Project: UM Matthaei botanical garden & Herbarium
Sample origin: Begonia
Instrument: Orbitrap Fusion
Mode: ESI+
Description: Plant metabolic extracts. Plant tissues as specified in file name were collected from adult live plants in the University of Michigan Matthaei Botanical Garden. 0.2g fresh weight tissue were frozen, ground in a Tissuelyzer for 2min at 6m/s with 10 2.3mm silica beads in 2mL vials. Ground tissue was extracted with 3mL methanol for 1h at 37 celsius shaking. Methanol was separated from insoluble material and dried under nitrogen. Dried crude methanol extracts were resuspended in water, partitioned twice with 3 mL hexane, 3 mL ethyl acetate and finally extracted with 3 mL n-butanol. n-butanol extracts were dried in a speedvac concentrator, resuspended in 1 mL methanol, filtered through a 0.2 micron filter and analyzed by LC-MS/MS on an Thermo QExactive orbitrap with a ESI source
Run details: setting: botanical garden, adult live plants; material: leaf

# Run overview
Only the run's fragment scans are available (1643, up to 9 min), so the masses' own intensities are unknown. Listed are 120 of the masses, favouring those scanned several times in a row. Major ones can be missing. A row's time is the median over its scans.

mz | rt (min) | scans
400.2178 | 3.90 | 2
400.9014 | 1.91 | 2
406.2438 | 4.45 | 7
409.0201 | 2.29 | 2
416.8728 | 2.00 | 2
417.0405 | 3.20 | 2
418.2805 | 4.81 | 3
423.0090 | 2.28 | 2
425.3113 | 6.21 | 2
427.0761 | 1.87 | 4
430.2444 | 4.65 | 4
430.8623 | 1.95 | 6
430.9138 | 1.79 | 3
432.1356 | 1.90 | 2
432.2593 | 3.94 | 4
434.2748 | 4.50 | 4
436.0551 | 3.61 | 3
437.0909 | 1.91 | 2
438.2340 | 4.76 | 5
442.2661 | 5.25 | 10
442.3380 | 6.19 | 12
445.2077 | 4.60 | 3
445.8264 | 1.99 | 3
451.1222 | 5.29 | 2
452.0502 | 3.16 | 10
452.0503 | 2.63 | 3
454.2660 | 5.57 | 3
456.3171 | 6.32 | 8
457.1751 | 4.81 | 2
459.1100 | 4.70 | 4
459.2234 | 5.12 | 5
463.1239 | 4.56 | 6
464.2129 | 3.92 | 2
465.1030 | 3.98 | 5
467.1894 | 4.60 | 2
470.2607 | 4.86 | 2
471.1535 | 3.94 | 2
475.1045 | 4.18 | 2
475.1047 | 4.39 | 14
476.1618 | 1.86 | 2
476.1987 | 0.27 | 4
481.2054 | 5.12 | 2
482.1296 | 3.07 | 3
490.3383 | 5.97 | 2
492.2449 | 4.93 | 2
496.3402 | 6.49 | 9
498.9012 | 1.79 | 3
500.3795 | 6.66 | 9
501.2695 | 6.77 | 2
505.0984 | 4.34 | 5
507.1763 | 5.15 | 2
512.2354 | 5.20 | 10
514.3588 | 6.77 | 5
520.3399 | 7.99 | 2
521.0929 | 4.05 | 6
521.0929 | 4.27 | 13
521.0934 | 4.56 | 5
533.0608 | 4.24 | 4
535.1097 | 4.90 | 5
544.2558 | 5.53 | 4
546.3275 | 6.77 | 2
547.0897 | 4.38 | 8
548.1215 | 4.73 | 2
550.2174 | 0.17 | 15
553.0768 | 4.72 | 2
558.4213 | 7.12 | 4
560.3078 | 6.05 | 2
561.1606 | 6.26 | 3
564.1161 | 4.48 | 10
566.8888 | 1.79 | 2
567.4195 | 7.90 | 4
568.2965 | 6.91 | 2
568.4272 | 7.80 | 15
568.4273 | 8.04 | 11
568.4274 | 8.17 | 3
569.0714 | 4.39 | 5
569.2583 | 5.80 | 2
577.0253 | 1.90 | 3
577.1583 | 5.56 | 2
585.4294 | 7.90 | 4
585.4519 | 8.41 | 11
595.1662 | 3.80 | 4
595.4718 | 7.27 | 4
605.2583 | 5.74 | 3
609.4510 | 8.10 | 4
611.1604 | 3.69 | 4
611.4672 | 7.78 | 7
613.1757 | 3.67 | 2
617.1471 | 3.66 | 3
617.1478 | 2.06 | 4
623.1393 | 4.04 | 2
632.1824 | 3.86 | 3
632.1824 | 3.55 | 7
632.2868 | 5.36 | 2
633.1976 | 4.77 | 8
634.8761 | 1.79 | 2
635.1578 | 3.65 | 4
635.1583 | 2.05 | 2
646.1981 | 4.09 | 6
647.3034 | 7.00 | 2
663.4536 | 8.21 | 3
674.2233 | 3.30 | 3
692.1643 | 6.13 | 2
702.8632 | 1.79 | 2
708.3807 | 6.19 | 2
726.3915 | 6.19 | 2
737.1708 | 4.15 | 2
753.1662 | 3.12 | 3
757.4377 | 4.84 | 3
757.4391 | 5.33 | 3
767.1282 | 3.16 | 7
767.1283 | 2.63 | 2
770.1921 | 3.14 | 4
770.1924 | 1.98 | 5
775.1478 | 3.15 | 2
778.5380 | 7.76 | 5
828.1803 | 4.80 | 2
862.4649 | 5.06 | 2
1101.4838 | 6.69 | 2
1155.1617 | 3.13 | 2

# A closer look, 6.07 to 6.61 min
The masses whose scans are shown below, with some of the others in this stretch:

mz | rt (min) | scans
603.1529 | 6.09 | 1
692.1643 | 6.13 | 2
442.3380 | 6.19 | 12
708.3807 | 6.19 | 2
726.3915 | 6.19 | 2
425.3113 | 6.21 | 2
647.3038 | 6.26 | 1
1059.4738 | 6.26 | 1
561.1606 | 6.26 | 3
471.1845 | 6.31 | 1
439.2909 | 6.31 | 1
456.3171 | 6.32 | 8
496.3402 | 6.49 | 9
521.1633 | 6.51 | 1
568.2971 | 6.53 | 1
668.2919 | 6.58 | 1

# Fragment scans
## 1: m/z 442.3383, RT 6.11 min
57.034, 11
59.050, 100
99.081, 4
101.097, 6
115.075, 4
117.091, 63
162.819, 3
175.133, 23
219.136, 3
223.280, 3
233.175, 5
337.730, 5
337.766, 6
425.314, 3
Likely PPG (7), CC(O)COC(C)COC(C)COC(C)COC(C)COC(C)COC(C)CO (C21H44O8, [M+NH4]+). (p = 0.86). Class: Organooxygen compounds.
Chance of each structure for C21H44O8 [M+NH4]+:
PPG (7), CC(O)COC(C)COC(C)COC(C)COC(C)COC(C)COC(C)CO, p=0.86
CC(O)COCC(C)OCC(C)OCC(C)OCC(C)OCC(C)OCC(C)O, p=0.03
something else, p=0.11
Fragment ions:
57.034: C3H5O+
59.050: C3H7O+
101.097: C6H13O+
115.075: C6H11O2+
117.091: C6H13O2+
175.133: C9H19O3+
233.175: C12H25O4+

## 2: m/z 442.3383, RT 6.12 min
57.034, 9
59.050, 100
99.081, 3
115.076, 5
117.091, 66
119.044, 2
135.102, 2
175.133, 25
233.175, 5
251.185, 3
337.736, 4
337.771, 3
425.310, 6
Likely PPG (7), CC(O)COC(C)COC(C)COC(C)COC(C)COC(C)COC(C)CO (C21H44O8, [M+NH4]+). (p = 0.86). Class: Organooxygen compounds.
Chance of each structure for C21H44O8 [M+NH4]+:
PPG (7), CC(O)COC(C)COC(C)COC(C)COC(C)COC(C)COC(C)CO, p=0.86
CC(O)COCC(C)OCC(C)OCC(C)OCC(C)OCC(C)OCC(C)O, p=0.03
something else, p=0.11
Fragment ions:
57.034: C3H5O+
59.050: C3H7O+
115.076: C6H11O2+
117.091: C6H13O2+
175.133: C9H19O3+
233.175: C12H25O4+
425.310: C21H45O8+ loss of NH3

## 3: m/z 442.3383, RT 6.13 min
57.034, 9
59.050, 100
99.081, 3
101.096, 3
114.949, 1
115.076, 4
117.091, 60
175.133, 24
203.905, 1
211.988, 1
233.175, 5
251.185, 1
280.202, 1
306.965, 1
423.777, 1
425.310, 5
Likely PPG (7), CC(O)COC(C)COC(C)COC(C)COC(C)COC(C)COC(C)CO (C21H44O8, [M+NH4]+). (p = 0.86). Class: Organooxygen compounds.
Chance of each structure for C21H44O8 [M+NH4]+:
PPG (7), CC(O)COC(C)COC(C)COC(C)COC(C)COC(C)COC(C)CO, p=0.86
CC(O)COCC(C)OCC(C)OCC(C)OCC(C)OCC(C)OCC(C)O, p=0.03
something else, p=0.11
Fragment ions:
57.034: C3H5O+
59.050: C3H7O+
115.076: C6H11O2+
117.091: C6H13O2+
175.133: C9H19O3+
233.175: C12H25O4+
425.310: C21H45O8+ loss of NH3

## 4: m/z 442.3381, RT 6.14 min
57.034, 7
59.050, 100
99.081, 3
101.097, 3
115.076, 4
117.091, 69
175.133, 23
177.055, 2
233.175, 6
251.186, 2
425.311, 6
Likely PPG (7), CC(O)COC(C)COC(C)COC(C)COC(C)COC(C)COC(C)CO (C21H44O8, [M+NH4]+). (p = 0.86). Class: Organooxygen compounds.
Chance of each structure for C21H44O8 [M+NH4]+:
PPG (7), CC(O)COC(C)COC(C)COC(C)COC(C)COC(C)COC(C)CO, p=0.86
CC(O)COCC(C)OCC(C)OCC(C)OCC(C)OCC(C)OCC(C)O, p=0.03
something else, p=0.11
Fragment ions:
57.034: C3H5O+
59.050: C3H7O+
117.091: C6H13O2+
175.133: C9H19O3+
233.175: C12H25O4+
425.311: C21H45O8+ loss of NH3

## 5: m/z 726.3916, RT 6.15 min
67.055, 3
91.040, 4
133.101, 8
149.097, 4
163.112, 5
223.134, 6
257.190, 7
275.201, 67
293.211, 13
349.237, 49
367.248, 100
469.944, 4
Tentative composition C33H60NO16+. (p = 0.68).
Fragment ions:
91.040: C3H7O3+
133.101: C10H13+
163.112: C11H15O+
223.134: C13H19O3+
257.190: C18H25O+
275.201: C18H27O2+
293.211: C18H29O3+
349.237: C21H33O4+
367.248: C21H35O5+

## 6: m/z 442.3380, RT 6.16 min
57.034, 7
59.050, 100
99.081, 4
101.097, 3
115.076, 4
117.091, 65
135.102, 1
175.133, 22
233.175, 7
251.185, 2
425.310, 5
Likely PPG (7), CC(O)COC(C)COC(C)COC(C)COC(C)COC(C)COC(C)CO (C21H44O8, [M+NH4]+). (p = 0.86). Class: Organooxygen compounds.
Chance of each structure for C21H44O8 [M+NH4]+:
PPG (7), CC(O)COC(C)COC(C)COC(C)COC(C)COC(C)COC(C)CO, p=0.86
CC(O)COCC(C)OCC(C)OCC(C)OCC(C)OCC(C)OCC(C)O, p=0.03
something else, p=0.11
Fragment ions:
57.034: C3H5O+
59.050: C3H7O+
115.076: C6H11O2+
117.091: C6H13O2+
175.133: C9H19O3+
233.175: C12H25O4+
425.310: C21H45O8+ loss of NH3

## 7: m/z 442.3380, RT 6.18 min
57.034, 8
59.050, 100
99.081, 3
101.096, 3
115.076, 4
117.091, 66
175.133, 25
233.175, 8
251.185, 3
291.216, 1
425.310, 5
Likely PPG (7), CC(O)COC(C)COC(C)COC(C)COC(C)COC(C)COC(C)CO (C21H44O8, [M+NH4]+). (p = 0.86). Class: Organooxygen compounds.
Chance of each structure for C21H44O8 [M+NH4]+:
PPG (7), CC(O)COC(C)COC(C)COC(C)COC(C)COC(C)COC(C)CO, p=0.86
CC(O)COCC(C)OCC(C)OCC(C)OCC(C)OCC(C)OCC(C)O, p=0.03
something else, p=0.11
Fragment ions:
57.034: C3H5O+
59.050: C3H7O+
115.076: C6H11O2+
117.091: C6H13O2+
175.133: C9H19O3+
233.175: C12H25O4+
425.310: C21H45O8+ loss of NH3

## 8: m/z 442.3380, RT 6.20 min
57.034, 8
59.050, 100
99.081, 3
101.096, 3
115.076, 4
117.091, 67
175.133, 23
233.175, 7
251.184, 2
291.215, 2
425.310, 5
Likely PPG (7), CC(O)COC(C)COC(C)COC(C)COC(C)COC(C)COC(C)CO (C21H44O8, [M+NH4]+). (p = 0.86). Class: Organooxygen compounds.
Chance of each structure for C21H44O8 [M+NH4]+:
PPG (7), CC(O)COC(C)COC(C)COC(C)COC(C)COC(C)COC(C)CO, p=0.86
CC(O)COCC(C)OCC(C)OCC(C)OCC(C)OCC(C)OCC(C)O, p=0.03
something else, p=0.11
Fragment ions:
57.034: C3H5O+
59.050: C3H7O+
117.091: C6H13O2+
175.133: C9H19O3+
233.175: C12H25O4+
425.310: C21H45O8+ loss of NH3

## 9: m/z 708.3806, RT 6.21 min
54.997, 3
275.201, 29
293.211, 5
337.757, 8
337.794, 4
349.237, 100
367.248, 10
C33H58NO15+; most likely C33H54O15 as [M+NH4]+. No structure assigned. (p = 0.97). Class: Fatty Acyls.
Chance of each structure for C33H54O15 [M+NH4]+:
CCC=CCC1C(=O)C=CC1CCCCCCCC(=O)OC(CO)COC1OC(COC2OC(CO)C(O)C(O)C2O)C(O)C(O)C1O, p=0.11
CCC=CCC1C(=O)C=CC1CCCCCCCC(=O)OCC(O)COC1OC(COC2OC(CO)C(O)C(O)C2O)C(O)C(O)C1O (in silico), p=0.04
something else, p=0.85
Fragment ions:
275.201: C18H27O2+
293.211: C18H29O3+
349.237: C21H33O4+
367.248: C21H35O5+

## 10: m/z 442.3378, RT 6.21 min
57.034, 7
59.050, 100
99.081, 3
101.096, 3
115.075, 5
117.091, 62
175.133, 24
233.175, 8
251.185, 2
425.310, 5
Likely PPG (7), CC(O)COC(C)COC(C)COC(C)COC(C)COC(C)COC(C)CO (C21H44O8, [M+NH4]+). (p = 0.86). Class: Organooxygen compounds.
Chance of each structure for C21H44O8 [M+NH4]+:
PPG (7), CC(O)COC(C)COC(C)COC(C)COC(C)COC(C)COC(C)CO, p=0.86
CC(O)COCC(C)OCC(C)OCC(C)OCC(C)OCC(C)OCC(C)O, p=0.03
something else, p=0.11
Fragment ions:
57.034: C3H5O+
59.050: C3H7O+
115.075: C6H11O2+
117.091: C6H13O2+
175.133: C9H19O3+
233.175: C12H25O4+
425.310: C21H45O8+ loss of NH3

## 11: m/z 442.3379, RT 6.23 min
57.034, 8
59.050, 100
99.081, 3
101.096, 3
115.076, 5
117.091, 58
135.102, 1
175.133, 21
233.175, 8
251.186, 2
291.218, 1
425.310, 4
Likely PPG (7), CC(O)COC(C)COC(C)COC(C)COC(C)COC(C)COC(C)CO (C21H44O8, [M+NH4]+). (p = 0.86). Class: Organooxygen compounds.
Chance of each structure for C21H44O8 [M+NH4]+:
PPG (7), CC(O)COC(C)COC(C)COC(C)COC(C)COC(C)COC(C)CO, p=0.86
CC(O)COCC(C)OCC(C)OCC(C)OCC(C)OCC(C)OCC(C)O, p=0.03
something else, p=0.11
Fragment ions:
57.034: C3H5O+
59.050: C3H7O+
115.076: C6H11O2+
117.091: C6H13O2+
175.133: C9H19O3+
233.175: C12H25O4+
425.310: C21H45O8+ loss of NH3

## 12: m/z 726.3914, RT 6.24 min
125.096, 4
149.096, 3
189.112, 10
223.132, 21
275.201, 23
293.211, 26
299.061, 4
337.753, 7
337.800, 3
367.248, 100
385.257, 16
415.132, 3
Tentative composition C33H60NO16+. This ion alone may not settle the call. (p = 0.69).
Fragment ions:
125.096: C8H13O+
189.112: C9H17O4+
223.132: C13H19O3+
275.201: C18H27O2+
293.211: C18H29O3+
367.248: C21H35O5+

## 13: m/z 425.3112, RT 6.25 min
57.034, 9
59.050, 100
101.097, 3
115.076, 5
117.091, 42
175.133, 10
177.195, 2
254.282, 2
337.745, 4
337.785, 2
Elutes with scan 1, and the two masses fit one molecule, C21H44O8, as [M+NH4]+ there and [M+H]+ here. [M+H]+ of PPG (7) (C21H44O8); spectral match. CC(O)COC(C)COC(C)COC(C)COC(C)COC(C)COC(C)CO. Belongs to Organic oxygen compounds > Organooxygen compounds.
Fragment ions:
57.034: C3H5O+
59.050: C3H7O+
115.076: C6H11O2+
117.091: C6H13O2+
175.133: C9H19O3+

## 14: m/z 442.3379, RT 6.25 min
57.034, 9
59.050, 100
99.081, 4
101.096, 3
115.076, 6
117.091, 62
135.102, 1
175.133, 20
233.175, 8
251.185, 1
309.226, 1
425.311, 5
Likely PPG (7), CC(O)COC(C)COC(C)COC(C)COC(C)COC(C)COC(C)CO (C21H44O8, [M+NH4]+). (p = 0.86). Class: Organooxygen compounds.
Chance of each structure for C21H44O8 [M+NH4]+:
PPG (7), CC(O)COC(C)COC(C)COC(C)COC(C)COC(C)COC(C)CO, p=0.86
CC(O)COCC(C)OCC(C)OCC(C)OCC(C)OCC(C)OCC(C)O, p=0.03
something else, p=0.11
Fragment ions:
57.034: C3H5O+
59.050: C3H7O+
115.076: C6H11O2+
117.091: C6H13O2+
175.133: C9H19O3+
233.175: C12H25O4+
425.311: C21H45O8+ loss of NH3

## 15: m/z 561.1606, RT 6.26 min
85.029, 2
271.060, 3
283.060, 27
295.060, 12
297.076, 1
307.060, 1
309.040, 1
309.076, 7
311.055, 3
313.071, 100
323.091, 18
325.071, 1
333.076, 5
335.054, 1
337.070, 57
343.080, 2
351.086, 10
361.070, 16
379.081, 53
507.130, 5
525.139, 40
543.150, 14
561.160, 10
C27H29O13+; most likely C27H28O13 as [M+H]+. No structure assigned. (p = 0.97). Class: Flavonoids.
Fragment ions:
283.060: C16H11O5+
295.060: C17H11O5+
309.076: C18H13O5+
313.071: C17H13O6+
323.091: C19H15O5+
333.076: C20H13O5+
337.070: C19H13O6+
351.086: C20H15O6+
379.081: C21H15O7+
507.130: C27H23O10+ loss of 3 H2O
525.139: C27H25O11+ loss of 2 H2O
543.150: C27H27O12+ loss of H2O
561.160: precursor

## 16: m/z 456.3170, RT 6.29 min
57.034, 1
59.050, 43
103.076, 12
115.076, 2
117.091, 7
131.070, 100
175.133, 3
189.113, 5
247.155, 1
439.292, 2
C21H46NO9+; most likely C21H42O9 as [M+NH4]+. No structure assigned. (p = 0.99). Class: Organooxygen compounds.
Chance of each structure for C21H42O9 [M+NH4]+:
CC(O)COC(C)COC(C)COC(C)COC(C)COC(C)COC(C)C(=O)O (in silico), p=0.15
CC(O)COC(C)COC(C)COC(C)COC(C)COC(C)COCCC(=O)O, p=0.05
something else, p=0.80
Fragment ions:
59.050: C3H7O+
103.076: C5H11O2+
117.091: C6H13O2+
131.070: C6H11O3+
189.113: C9H17O4+

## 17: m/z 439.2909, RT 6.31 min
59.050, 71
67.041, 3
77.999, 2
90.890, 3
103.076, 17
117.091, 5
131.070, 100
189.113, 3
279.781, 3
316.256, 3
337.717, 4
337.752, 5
Appears at about the same time as scan 16, and the two masses fit one molecule, C21H42O9, as [M+NH4]+ there and [M+H]+ here. So this ion is probably C21H43O9+.
Chance of each structure for C21H42O9 [M+H]+:
CC(O)COC(C)COC(C)COC(C)COC(C)COC(C)COC(C)C(=O)O (in silico), p=0.17
CC(O)COC(C)COC(C)COC(C)COC(C)COC(C)COCCC(=O)O, p=0.08
something else, p=0.75
Fragment ions:
59.050: C3H7O+
103.076: C5H11O2+
117.091: C6H13O2+
131.070: C6H11O3+

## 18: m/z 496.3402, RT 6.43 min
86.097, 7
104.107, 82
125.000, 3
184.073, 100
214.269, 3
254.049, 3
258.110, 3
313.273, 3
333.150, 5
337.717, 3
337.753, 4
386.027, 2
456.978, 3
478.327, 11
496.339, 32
Level 3: LPC 16:0 | C24H50NO7P | [M+H]+.
Fragment ions:
86.097: C5H12N+
104.107: C5H14NO+
184.073: C5H15NO4P+
496.339: precursor

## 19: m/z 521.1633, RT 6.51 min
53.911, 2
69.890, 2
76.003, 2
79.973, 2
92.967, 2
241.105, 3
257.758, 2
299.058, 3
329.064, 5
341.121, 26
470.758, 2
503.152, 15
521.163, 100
The ion is C23H30NaO12+. (p = 0.92).
Fragment ions:
241.105: C10H18NaO5+
299.058: C7H16NaO11+
329.064: C15H14NaO7+
341.121: C14H22NaO8+
503.152: C23H28NaO11+ loss of H2O
521.163: precursor

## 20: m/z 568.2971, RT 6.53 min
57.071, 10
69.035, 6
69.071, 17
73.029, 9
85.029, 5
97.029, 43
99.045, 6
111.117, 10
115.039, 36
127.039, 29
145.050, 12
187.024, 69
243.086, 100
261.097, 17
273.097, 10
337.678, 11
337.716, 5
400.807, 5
C25H46NO13+; most likely C25H42O13 as [M+NH4]+. No structure assigned. (p = 0.94).
Fragment ions:
57.071: C4H9+
69.035: C4H5O+
69.071: C5H9+
73.029: C3H5O2+
85.029: C4H5O2+
97.029: C5H5O2+
99.045: C5H7O2+
111.117: C8H15+
115.039: C5H7O3+
127.039: C6H7O3+
145.050: C6H9O4+
187.024: C7H7O6+
243.086: C11H15O6+
261.097: C11H17O7+
273.097: C12H17O7+

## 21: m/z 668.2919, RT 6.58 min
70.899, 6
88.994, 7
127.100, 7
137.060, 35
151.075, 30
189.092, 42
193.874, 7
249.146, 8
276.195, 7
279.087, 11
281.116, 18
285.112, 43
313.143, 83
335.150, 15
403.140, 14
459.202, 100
C32H46NO14+; most likely C32H42O14 as [M+NH4]+. No structure assigned. (p = 0.92). Class: 2-arylbenzofuran flavonoids.
Fragment ions:
137.060: C8H9O2+
151.075: C9H11O2+
189.092: C12H13O2+
276.195: C17H26NO2+
279.087: C14H15O6+
281.116: C18H17O3+
285.112: C17H17O4+
313.143: C19H21O4+
335.150: C18H23O6+
403.140: C21H23O8+
459.202: C25H31O8+

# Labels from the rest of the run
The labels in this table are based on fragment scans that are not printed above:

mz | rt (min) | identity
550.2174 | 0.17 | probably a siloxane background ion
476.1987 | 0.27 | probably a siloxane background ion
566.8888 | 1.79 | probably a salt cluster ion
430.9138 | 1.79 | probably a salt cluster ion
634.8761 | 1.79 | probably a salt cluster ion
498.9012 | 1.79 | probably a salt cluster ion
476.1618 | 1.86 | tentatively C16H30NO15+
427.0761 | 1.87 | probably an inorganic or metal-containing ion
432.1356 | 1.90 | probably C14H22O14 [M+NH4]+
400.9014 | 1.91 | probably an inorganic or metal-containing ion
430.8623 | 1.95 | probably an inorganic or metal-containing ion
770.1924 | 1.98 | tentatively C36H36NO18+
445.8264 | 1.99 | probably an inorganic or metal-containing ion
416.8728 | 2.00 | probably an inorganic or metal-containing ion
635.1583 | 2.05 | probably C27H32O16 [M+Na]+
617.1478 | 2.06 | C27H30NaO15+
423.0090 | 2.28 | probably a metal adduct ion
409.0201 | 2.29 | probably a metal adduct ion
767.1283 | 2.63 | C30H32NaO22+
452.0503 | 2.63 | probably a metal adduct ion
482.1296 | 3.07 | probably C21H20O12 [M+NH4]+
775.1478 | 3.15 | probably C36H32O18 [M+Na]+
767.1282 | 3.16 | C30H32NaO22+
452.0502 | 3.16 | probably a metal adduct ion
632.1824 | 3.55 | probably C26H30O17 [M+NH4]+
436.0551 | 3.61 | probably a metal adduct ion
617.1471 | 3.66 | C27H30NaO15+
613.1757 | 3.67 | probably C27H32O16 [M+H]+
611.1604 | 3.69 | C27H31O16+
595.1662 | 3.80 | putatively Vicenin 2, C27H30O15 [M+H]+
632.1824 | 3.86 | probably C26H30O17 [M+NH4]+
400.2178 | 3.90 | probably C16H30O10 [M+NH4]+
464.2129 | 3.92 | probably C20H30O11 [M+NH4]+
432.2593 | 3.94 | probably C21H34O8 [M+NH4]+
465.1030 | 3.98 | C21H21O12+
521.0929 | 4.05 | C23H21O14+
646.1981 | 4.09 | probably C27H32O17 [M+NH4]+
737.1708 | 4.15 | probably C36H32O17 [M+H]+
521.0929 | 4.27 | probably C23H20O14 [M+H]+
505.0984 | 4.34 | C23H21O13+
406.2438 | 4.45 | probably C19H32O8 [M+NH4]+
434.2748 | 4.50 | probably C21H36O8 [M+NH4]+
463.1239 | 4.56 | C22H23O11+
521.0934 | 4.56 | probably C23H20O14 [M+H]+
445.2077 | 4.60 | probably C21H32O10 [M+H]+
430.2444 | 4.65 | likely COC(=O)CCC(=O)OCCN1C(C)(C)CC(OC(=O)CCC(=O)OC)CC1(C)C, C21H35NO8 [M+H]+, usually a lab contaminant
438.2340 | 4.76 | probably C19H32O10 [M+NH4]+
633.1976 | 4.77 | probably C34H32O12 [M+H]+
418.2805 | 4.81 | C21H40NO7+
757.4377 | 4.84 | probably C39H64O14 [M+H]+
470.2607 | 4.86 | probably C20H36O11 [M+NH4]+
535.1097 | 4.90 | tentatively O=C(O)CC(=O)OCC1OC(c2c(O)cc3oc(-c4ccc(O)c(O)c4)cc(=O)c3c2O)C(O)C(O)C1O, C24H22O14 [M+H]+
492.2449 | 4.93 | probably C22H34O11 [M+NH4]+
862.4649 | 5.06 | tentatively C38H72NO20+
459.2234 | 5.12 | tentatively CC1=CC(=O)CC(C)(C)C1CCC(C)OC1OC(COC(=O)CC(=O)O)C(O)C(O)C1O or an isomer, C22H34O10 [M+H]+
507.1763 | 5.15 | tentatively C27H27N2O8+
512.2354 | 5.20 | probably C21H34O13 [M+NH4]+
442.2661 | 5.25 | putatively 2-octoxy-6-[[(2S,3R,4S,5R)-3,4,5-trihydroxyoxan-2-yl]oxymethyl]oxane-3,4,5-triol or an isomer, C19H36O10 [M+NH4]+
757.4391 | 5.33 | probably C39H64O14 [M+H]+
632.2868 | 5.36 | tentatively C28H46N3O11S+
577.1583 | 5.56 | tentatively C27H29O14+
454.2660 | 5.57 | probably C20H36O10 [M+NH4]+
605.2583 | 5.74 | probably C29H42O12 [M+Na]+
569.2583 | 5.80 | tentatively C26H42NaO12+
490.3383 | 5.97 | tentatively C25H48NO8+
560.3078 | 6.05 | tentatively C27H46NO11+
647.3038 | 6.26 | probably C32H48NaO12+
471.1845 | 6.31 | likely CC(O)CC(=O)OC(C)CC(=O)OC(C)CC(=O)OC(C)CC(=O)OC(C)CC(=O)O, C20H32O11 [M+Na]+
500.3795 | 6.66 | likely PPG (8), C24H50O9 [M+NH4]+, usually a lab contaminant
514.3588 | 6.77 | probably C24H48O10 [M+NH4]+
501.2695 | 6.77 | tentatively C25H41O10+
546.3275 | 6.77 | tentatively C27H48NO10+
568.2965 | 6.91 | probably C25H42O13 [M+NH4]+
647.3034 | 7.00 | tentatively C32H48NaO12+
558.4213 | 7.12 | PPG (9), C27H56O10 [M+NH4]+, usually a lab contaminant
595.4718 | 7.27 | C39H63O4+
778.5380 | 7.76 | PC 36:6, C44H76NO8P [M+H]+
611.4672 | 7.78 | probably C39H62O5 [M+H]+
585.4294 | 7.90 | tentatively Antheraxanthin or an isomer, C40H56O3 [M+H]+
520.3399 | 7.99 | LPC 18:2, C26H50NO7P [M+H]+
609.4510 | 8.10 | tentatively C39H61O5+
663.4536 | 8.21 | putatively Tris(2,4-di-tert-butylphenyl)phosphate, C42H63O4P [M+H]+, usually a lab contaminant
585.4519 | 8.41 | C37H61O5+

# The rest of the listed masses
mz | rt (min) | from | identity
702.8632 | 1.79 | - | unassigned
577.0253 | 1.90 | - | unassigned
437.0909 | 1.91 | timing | probably [M+Na]+ of the molecule that gives 432.1356 (C14H22O14)
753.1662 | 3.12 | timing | probably [M+H]+ of the molecule that gives 775.1478 (C36H32O18)
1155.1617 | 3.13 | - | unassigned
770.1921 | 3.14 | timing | probably [M+NH4]+ of the molecule that gives 775.1478 (C36H32O18)
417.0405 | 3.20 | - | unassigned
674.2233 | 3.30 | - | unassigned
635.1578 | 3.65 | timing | probably [M+Na]+ of the molecule that gives 613.1757 (C27H32O16)
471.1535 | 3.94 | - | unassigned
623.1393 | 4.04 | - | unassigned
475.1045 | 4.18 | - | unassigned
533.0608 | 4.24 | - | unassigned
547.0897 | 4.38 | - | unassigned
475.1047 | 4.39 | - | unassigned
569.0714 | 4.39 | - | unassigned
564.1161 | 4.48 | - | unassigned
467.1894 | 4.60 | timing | probably [M+Na]+ of the molecule that gives 445.2077 (C21H32O10)
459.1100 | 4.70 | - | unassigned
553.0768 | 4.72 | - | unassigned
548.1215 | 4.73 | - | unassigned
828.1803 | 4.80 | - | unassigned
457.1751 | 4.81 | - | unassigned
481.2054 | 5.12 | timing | probably [M+Na]+ of the molecule that gives 459.2234 (C22H34O10)
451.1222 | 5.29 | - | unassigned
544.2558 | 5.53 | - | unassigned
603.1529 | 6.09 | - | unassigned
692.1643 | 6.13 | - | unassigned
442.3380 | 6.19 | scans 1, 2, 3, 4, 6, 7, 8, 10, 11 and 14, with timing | probably [M+NH4]+ of the molecule that gives 425.3113 (putatively PPG (7)), usually a lab contaminant
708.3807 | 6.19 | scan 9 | probably C33H54O15 [M+NH4]+
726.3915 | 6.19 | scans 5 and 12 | tentatively C33H60NO16+
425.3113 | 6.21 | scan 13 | putatively PPG (7), C21H44O8 [M+H]+, usually a lab contaminant
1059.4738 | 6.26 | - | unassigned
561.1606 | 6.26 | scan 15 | probably C27H28O13 [M+H]+
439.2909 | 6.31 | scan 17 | probably C21H42O9 [M+H]+
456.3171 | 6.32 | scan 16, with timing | probably [M+NH4]+ of the molecule that gives 439.2909 (C21H42O9)
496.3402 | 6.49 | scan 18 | LPC 16:0, C24H50NO7P [M+H]+
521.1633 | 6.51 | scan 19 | C23H30NaO12+
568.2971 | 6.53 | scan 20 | probably C25H42O13 [M+NH4]+
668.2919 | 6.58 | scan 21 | probably C32H42O14 [M+NH4]+
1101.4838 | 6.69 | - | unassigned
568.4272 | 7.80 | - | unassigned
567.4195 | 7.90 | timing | probably [M+H-H2O]+ of the molecule that gives 585.4294 (tentatively Antheraxanthin or an isomer)
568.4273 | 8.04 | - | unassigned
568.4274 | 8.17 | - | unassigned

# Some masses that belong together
- At 1.90 min, 2 masses probably come from one molecule, C14H22O14: 432.1356 [M+NH4]+ and 437.0909 [M+Na]+.
- At 3.15 min, 3 masses probably come from one molecule, C36H32O18: 775.1478 [M+Na]+, 753.1662 [M+H]+ and 770.1921 [M+NH4]+.
- At 3.67 min, 2 masses probably come from one molecule, C27H32O16: 613.1757 [M+H]+ and 635.1578 [M+Na]+.
- At 4.60 min, 2 masses probably come from one molecule, C21H32O10: 445.2077 [M+H]+ and 467.1894 [M+Na]+.
- At 5.12 min, 2 masses probably come from one molecule, tentatively CC1=CC(=O)CC(C)(C)C1CCC(C)OC1OC(COC(=O)CC(=O)O)C(O)C(O)C1O or an isomer (C22H34O10): 459.2234 [M+H]+ and 481.2054 [M+Na]+.
- At 6.21 min, 2 masses probably come from one molecule, putatively PPG (7) (C21H44O8), usually a lab contaminant: 425.3113 [M+H]+ and 442.3380 [M+NH4]+.
- At 6.31 min, 2 masses probably come from one molecule, C21H42O9: 439.2909 [M+H]+ and 456.3171 [M+NH4]+.
- At 7.90 min, 2 masses probably come from one molecule, tentatively Antheraxanthin or an isomer (C40H56O3): 585.4294 [M+H]+ and 567.4195 [M+H-H2O]+.